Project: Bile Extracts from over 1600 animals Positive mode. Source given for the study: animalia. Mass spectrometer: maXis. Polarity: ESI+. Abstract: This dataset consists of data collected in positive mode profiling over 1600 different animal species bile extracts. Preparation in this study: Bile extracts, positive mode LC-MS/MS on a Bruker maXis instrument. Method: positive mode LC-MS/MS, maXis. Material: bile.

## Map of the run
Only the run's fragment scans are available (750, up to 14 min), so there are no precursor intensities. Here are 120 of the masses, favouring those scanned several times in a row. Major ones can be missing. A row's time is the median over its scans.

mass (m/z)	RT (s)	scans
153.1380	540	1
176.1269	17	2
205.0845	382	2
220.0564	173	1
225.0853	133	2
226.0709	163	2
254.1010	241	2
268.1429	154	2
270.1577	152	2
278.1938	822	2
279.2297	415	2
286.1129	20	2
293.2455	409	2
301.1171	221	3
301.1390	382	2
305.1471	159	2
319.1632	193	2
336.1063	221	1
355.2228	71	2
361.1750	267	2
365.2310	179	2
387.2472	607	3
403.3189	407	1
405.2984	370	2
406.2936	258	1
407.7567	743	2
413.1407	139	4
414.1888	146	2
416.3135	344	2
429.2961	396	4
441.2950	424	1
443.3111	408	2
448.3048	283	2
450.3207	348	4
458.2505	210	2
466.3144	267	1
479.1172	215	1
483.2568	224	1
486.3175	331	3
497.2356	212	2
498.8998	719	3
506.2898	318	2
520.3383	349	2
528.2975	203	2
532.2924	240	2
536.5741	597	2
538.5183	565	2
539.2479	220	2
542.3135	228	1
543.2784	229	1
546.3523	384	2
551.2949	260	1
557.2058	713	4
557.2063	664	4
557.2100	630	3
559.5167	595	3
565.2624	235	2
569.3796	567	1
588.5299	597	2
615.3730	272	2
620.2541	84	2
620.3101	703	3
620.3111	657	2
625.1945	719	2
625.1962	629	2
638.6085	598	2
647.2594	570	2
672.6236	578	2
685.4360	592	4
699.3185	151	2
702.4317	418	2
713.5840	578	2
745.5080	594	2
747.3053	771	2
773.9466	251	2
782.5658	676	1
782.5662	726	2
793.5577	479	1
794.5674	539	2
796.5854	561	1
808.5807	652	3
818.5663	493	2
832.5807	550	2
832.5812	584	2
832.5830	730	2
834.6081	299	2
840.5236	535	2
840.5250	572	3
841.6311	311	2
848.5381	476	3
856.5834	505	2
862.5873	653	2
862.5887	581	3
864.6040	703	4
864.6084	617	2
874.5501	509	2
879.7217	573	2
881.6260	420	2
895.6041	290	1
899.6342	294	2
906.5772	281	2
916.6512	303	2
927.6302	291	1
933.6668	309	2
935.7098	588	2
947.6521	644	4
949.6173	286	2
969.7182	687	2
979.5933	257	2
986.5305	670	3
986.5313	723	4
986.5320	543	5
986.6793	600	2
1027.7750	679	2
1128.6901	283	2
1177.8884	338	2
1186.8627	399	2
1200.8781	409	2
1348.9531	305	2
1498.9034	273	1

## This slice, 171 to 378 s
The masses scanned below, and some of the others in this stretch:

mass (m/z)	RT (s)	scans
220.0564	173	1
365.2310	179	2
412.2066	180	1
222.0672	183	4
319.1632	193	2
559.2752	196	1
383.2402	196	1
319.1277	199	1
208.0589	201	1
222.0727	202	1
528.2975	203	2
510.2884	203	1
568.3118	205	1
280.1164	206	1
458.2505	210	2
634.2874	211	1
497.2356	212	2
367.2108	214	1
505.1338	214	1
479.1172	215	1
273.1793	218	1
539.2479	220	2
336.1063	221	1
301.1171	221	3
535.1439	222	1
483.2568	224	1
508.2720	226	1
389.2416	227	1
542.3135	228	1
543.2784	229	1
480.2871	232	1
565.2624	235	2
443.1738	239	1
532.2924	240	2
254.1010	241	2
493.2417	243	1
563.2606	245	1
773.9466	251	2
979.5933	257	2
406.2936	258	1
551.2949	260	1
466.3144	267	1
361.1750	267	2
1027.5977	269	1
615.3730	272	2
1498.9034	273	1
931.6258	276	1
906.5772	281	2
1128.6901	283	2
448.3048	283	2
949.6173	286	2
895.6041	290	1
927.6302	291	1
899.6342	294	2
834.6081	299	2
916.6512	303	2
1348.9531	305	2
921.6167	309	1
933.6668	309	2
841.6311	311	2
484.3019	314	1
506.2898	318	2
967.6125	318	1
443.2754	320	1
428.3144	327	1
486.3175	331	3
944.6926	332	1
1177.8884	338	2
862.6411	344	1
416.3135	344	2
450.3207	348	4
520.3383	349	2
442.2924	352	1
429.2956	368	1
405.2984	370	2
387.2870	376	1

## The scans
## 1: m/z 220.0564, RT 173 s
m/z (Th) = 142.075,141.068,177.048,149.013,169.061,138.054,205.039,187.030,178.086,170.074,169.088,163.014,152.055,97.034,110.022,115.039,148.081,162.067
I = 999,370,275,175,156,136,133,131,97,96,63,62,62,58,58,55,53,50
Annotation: Ion formula probably C9H11NNaO4+. This ion alone may not settle the call.

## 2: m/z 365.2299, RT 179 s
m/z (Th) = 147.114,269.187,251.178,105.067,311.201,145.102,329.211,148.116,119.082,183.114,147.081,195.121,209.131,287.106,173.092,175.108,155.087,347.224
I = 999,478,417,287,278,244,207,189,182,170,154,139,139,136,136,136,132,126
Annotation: Likely formula C21H32O5 ([M+H]+, ion C21H33O5+). (p = 0.78).
Ranked candidates for C21H32O5 [M+H]+: Tetrahydrocortisone, CC12CCC(O)CC1CCC1C2C(=O)CC2(C)C1CCC2(O)C(=O)CO 0.05; CC(=O)OCC1(C)C(O)CCC2(C)C1CC(O)C13CC(=O)C(CCC21)C3 0.03; 5beta-dihydrocortisol, CC12CCC(=O)CC1CCC1C2C(O)CC2(C)C1CCC2(O)C(=O)CO 0.03; not listed 0.89
Fragment ions: 329.211 C21H29O3+; 269.187 C19H25O+; 251.178 C19H23+; 195.121 C8H19O5+; 183.114 C14H15+; 147.114 C11H15+

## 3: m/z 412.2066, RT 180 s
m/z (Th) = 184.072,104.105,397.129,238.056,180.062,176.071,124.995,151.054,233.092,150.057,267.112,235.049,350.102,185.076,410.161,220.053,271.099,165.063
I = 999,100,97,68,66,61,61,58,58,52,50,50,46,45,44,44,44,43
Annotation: A weak lead: LPC 9:1;O, C17H34NO8P, [M+H]+. This scan alone may not settle the call. (p = 0.73).
Fragment ions: 267.112 C14H20O3P+; 233.092 C10H18O4P+; 184.072 C5H15NO4P+; 151.054 C12H7+; 104.105 C5H14NO+

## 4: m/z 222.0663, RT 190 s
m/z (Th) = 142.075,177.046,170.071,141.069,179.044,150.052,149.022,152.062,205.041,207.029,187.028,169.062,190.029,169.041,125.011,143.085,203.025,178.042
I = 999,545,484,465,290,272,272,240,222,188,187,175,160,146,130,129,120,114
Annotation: Ion formula C12H13ClNO+; adduct and structure open. This scan alone may not settle the call. Much of the strong signal is not assigned to this ion.

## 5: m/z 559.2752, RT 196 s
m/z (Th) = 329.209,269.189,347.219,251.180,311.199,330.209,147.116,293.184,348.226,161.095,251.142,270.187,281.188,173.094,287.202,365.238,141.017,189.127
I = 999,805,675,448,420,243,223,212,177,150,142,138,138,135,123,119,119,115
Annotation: Likely formula C27H42O12 ([M+H]+, ion C27H43O12+). (p = 0.89). Likely class: Steroids and steroid derivatives.
Fragment ions: 347.219 C21H31O4+; 329.209 C21H29O3+; 281.188 C20H25O+; 269.189 C19H25O+; 251.180 C19H23+; 251.142 C18H19O+; 189.127 C13H17O+; 173.094 C12H13O+; 161.095 C11H13O+; 147.116 C11H15+; 141.017 C6H5O4+

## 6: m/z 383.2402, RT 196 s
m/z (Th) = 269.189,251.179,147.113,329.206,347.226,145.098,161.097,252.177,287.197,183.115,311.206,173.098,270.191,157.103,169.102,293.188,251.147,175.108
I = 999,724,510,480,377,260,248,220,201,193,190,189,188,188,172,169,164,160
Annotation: Ion formula probably C21H35O6+.

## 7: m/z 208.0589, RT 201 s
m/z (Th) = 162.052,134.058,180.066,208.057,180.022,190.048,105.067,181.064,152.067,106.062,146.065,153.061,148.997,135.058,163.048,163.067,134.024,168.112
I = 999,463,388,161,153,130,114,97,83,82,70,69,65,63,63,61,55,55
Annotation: Likely formula C10H9NO4 ([M+H]+, ion C10H10NO4+). (p = 0.80).
Fragment ions: 208.057 precursor; 190.048 C10H8NO3+; 162.052 C9H8NO2+; 134.058 C8H8NO+; 134.024 C7H4NO2+

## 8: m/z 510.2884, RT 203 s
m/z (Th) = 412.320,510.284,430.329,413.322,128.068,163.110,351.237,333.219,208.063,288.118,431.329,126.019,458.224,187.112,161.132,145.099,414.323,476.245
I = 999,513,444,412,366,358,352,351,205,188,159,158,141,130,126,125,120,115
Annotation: Ion formula probably C27H44NO6S+. This ion alone may not settle the call. (p = 0.78).
Fragment ions: 510.284 precursor; 476.245 C26H38NO5S+; 430.329 C27H44NO3+; 412.320 C27H42NO2+; 333.219 C24H29O+; 208.063 C7H14NO4S+; 163.110 C11H15O+; 161.132 C12H17+

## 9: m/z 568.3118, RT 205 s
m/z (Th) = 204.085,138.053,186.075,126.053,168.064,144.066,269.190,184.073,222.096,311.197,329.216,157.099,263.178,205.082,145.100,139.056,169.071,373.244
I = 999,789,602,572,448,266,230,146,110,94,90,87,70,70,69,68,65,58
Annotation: Ion formula probably C29H46NO10+. (p = 0.64).
Fragment ions: 311.197 C21H27O2+; 269.190 C19H25O+; 263.178 C20H23+; 222.096 C8H16NO6+; 204.085 C8H14NO5+; 186.075 C8H12NO4+; 168.064 C8H10NO3+; 157.099 C12H13+; 145.100 C11H13+; 144.066 C6H10NO3+; 138.053 C7H8NO2+; 126.053 C6H8NO2+

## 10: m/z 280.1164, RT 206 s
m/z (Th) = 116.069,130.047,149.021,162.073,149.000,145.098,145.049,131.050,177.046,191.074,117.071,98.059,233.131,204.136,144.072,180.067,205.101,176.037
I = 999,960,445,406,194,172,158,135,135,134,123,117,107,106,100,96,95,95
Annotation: Likely formula C14H17NO5 ([M+H]+, ion C14H18NO5+).

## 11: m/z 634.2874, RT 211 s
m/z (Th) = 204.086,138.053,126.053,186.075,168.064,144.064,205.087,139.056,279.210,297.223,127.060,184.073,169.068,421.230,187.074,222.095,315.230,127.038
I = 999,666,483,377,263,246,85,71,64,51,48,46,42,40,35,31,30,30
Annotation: Low-mass fragments fit 144.064 C6H10NO3+. Tentative formulas, best first: C29H48NO12S+, score 0.15.

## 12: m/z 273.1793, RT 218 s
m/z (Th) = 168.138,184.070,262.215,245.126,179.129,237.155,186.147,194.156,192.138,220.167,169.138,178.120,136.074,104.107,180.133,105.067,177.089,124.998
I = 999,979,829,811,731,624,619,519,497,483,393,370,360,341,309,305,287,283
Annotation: Low-mass fragments fit 168.138 C10H18NO+, 104.107 C5H14NO+. Possible markers: 104.107 (choline).

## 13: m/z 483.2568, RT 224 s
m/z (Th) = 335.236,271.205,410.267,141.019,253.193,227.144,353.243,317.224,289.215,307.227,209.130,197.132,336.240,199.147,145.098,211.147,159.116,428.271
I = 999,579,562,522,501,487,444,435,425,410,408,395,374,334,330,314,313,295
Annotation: Mass differences fit C6H8O6 to 307.227. Low-mass fragments fit 159.116 C12H15+.

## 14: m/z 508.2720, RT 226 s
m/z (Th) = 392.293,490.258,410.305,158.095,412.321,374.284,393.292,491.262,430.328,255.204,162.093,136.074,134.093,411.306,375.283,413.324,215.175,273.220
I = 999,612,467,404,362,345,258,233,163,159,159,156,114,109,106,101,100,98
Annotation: Ion formula probably C27H42NO6S+. (p = 0.87).
Fragment ions: 490.258 C27H40NO5S+; 412.321 C27H42NO2+; 410.305 C27H40NO2+; 392.293 C24H42NOS+; 374.284 C24H40NS+; 273.220 C19H29O+; 162.093 C7H16NOS+; 158.095 C11H12N+; 136.074 C8H10NO+

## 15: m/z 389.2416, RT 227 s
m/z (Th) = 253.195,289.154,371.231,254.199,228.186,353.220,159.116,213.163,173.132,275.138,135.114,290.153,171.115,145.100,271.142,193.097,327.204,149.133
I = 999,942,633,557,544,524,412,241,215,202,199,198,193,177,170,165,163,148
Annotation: Mass differences fit H2O to 371.231, 2 H2O to 353.220. Tentative formulas, best first: C22H33N2O4+, score 0.77. Top candidate: [M+H]+ of C22H32N2O4. Assuming C22H33N2O4+: assigned product ions: 371.231 C22H31N2O3+, 353.220 C22H29N2O2+, 327.204 C20H27N2O2+, 290.153 C20H20NO+, 289.154 C16H21N2O3+, 275.138 C15H19N2O3+, 271.142 C16H19N2O2+, 253.195 C19H25+, 213.163 C16H21+, 193.097 C10H13N2O2+, 173.132 C13H17+, 171.115 C13H15+, 159.116 C12H15+, 145.100 C11H13+.

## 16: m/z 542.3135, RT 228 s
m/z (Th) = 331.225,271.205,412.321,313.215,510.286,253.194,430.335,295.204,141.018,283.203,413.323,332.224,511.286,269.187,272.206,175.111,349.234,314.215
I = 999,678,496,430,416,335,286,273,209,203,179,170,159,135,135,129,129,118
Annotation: Mass differences fit CH4O to 510.286. Tentative formulas, best first: C28H48NO7S+, score 0.61. Assuming C28H48NO7S+: fragments: 510.286 C27H44NO6S+, 349.234 C21H33O4+, 332.224 C17H34NO3S+, 331.225 C21H31O3+, 314.215 C17H32NO2S+, 295.204 C21H27O+, 283.203 C20H27O+, 269.187 C19H25O+, 253.194 C19H25+, 175.111 C12H15O+, 141.018 C6H5O4+.

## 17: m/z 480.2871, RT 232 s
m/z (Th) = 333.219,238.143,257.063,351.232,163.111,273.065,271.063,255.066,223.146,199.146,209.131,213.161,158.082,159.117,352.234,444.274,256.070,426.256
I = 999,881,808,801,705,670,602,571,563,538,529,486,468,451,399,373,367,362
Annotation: Mass differences fit 3 H2O to 426.256.

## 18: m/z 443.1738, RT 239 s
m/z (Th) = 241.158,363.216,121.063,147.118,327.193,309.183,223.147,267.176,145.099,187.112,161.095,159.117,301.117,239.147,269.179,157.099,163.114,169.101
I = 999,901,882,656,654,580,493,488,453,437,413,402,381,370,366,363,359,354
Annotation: Mass differences fit SO3 to 363.216. Tentative formulas, best first: C22H27N4O4S+, score 0.29.

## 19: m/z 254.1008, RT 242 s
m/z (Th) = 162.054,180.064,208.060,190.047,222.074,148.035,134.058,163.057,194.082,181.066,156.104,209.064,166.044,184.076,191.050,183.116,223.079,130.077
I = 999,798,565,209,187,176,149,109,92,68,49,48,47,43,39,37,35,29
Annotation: Mass differences fit CH4O to 222.074. Tentative formulas, best first: C12H16NO5+, score 0.79. Assuming C12H16NO5+: peaks explained: 222.074 C11H12NO4+, 208.060 C10H10NO4+, 190.047 C10H8NO3+, 180.064 C9H10NO3+, 162.054 C9H8NO2+, 134.058 C8H8NO+.

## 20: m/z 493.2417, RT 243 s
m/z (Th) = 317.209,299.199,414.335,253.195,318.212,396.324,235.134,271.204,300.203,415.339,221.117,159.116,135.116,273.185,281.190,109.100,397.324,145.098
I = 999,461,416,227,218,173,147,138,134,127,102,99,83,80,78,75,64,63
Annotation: Mass differences fit C6H8O6 to 317.209. Low-mass fragments fit 159.116 C12H15+, 135.116 C10H15+.

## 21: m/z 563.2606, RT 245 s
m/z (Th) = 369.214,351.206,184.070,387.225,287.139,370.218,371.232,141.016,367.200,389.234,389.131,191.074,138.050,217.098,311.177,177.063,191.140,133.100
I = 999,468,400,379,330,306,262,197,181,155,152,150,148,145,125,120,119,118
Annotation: Mass differences fit C6H8O6 to 387.225.

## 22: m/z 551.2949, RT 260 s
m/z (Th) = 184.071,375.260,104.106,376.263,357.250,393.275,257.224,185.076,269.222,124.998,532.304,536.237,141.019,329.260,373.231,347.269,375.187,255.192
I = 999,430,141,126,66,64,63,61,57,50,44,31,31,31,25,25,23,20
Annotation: Mass differences fit C6H8O6 to 375.260. Low-mass fragments fit 104.106 C5H14NO+.

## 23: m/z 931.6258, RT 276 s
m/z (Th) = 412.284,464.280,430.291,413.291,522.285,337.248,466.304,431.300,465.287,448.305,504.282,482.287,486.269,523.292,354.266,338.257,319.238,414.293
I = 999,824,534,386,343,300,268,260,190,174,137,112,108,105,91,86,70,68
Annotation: Ion formula probably C52H87N2O12+. (p = 0.89).
Fragment ions: 522.285 C24H44NO11+; 482.287 C29H40NO5+; 465.287 C32H37N2O+; 464.280 C22H42NO9+; 430.291 C26H40NO4+; 413.291 C29H37N2+

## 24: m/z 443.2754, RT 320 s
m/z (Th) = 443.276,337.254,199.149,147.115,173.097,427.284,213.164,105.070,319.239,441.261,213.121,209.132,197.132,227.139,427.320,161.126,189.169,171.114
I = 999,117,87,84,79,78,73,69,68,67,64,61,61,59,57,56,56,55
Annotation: Ion formula probably C25H40NaO5+. This ion alone may not settle the call.

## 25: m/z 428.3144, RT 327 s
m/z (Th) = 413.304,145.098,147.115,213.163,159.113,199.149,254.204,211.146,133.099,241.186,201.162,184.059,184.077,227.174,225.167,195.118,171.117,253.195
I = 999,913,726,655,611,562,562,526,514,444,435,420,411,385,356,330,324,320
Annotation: Low-mass fragments fit 171.117 C13H15+.

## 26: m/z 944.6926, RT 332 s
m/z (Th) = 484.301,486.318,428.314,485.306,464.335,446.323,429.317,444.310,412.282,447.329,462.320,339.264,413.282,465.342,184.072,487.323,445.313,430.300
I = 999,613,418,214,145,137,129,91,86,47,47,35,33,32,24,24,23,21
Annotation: Ion formula probably C54H94N3O10+. This ion alone may not settle the call. (p = 0.87).
Fragment ions: 464.335 C27H46NO5+; 462.320 C27H44NO5+; 446.323 C27H44NO4+; 428.314 C27H42NO3+; 412.282 C26H38NO3+

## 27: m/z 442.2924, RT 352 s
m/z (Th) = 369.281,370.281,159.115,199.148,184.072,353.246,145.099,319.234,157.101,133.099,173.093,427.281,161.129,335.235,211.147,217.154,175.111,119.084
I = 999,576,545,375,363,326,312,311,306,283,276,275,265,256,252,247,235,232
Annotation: Low-mass fragments fit 157.101 C12H13+.

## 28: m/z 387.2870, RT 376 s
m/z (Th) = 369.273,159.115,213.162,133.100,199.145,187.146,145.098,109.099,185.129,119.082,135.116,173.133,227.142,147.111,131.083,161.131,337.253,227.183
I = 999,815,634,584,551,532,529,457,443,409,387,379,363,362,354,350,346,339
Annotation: Ion formula probably C25H39O3+. This scan alone may not settle the call.

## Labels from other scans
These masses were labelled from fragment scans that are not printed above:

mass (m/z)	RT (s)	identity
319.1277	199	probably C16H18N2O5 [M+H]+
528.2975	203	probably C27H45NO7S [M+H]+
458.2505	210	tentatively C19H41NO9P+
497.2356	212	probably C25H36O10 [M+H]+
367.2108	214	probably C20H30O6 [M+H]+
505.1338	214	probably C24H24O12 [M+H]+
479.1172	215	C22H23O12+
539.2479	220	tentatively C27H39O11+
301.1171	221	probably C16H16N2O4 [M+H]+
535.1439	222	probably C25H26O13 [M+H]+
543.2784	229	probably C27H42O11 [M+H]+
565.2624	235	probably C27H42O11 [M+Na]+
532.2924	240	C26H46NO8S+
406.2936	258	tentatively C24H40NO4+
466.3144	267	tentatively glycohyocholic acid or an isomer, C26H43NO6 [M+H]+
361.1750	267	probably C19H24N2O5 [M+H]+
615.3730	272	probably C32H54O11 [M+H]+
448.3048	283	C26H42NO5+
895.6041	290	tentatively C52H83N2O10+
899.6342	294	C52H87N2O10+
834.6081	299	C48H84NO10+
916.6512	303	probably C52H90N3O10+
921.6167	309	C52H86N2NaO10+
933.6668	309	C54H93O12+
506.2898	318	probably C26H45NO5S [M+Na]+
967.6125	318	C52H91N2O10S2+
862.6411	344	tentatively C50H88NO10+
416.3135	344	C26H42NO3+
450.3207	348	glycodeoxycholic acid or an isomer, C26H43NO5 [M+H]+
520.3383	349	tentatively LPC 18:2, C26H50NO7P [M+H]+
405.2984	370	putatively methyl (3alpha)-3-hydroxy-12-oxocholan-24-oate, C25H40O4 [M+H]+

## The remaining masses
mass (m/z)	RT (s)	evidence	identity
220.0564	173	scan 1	tentatively C9H11NNaO4+
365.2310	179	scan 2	probably C21H32O5 [M+H]+
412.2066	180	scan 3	tentatively LPC 9:1;O, C17H34NO8P [M+H]+
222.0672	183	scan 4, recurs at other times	probably C12H13ClNO+ (the spectrum may be mixed) (perhaps background, or a peak's tail)
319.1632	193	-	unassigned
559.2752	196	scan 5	probably C27H42O12 [M+H]+
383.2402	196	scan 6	tentatively C21H35O6+
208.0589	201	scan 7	probably C10H9NO4 [M+H]+
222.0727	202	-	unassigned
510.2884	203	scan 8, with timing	probably [M+H-H2O]+ of the molecule that gives 528.2975 (C27H45NO7S)
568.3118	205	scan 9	tentatively C29H46NO10+
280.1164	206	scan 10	probably C14H17NO5 [M+H]+
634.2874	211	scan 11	unassigned
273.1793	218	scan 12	unassigned
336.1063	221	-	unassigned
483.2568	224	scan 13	unassigned
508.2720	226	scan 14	tentatively C27H42NO6S+
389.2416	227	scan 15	unassigned
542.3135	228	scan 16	unassigned
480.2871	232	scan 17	unassigned
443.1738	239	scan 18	unassigned
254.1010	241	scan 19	unassigned
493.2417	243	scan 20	unassigned
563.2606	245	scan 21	unassigned
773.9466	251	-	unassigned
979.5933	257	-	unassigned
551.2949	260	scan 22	unassigned
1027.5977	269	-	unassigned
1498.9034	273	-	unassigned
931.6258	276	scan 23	tentatively C52H87N2O12+
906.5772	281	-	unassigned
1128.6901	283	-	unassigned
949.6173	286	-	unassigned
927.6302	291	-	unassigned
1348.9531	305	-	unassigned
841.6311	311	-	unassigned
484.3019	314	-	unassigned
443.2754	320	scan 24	tentatively C25H40NaO5+
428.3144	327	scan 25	unassigned
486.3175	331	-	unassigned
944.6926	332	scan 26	tentatively C54H94N3O10+
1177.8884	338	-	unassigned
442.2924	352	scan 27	unassigned
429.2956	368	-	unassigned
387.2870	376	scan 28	tentatively C25H39O3+

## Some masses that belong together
- At 203 s, 2 masses probably come from one molecule, C27H45NO7S: 528.2975 [M+H]+ and 510.2884 [M+H-H2O]+.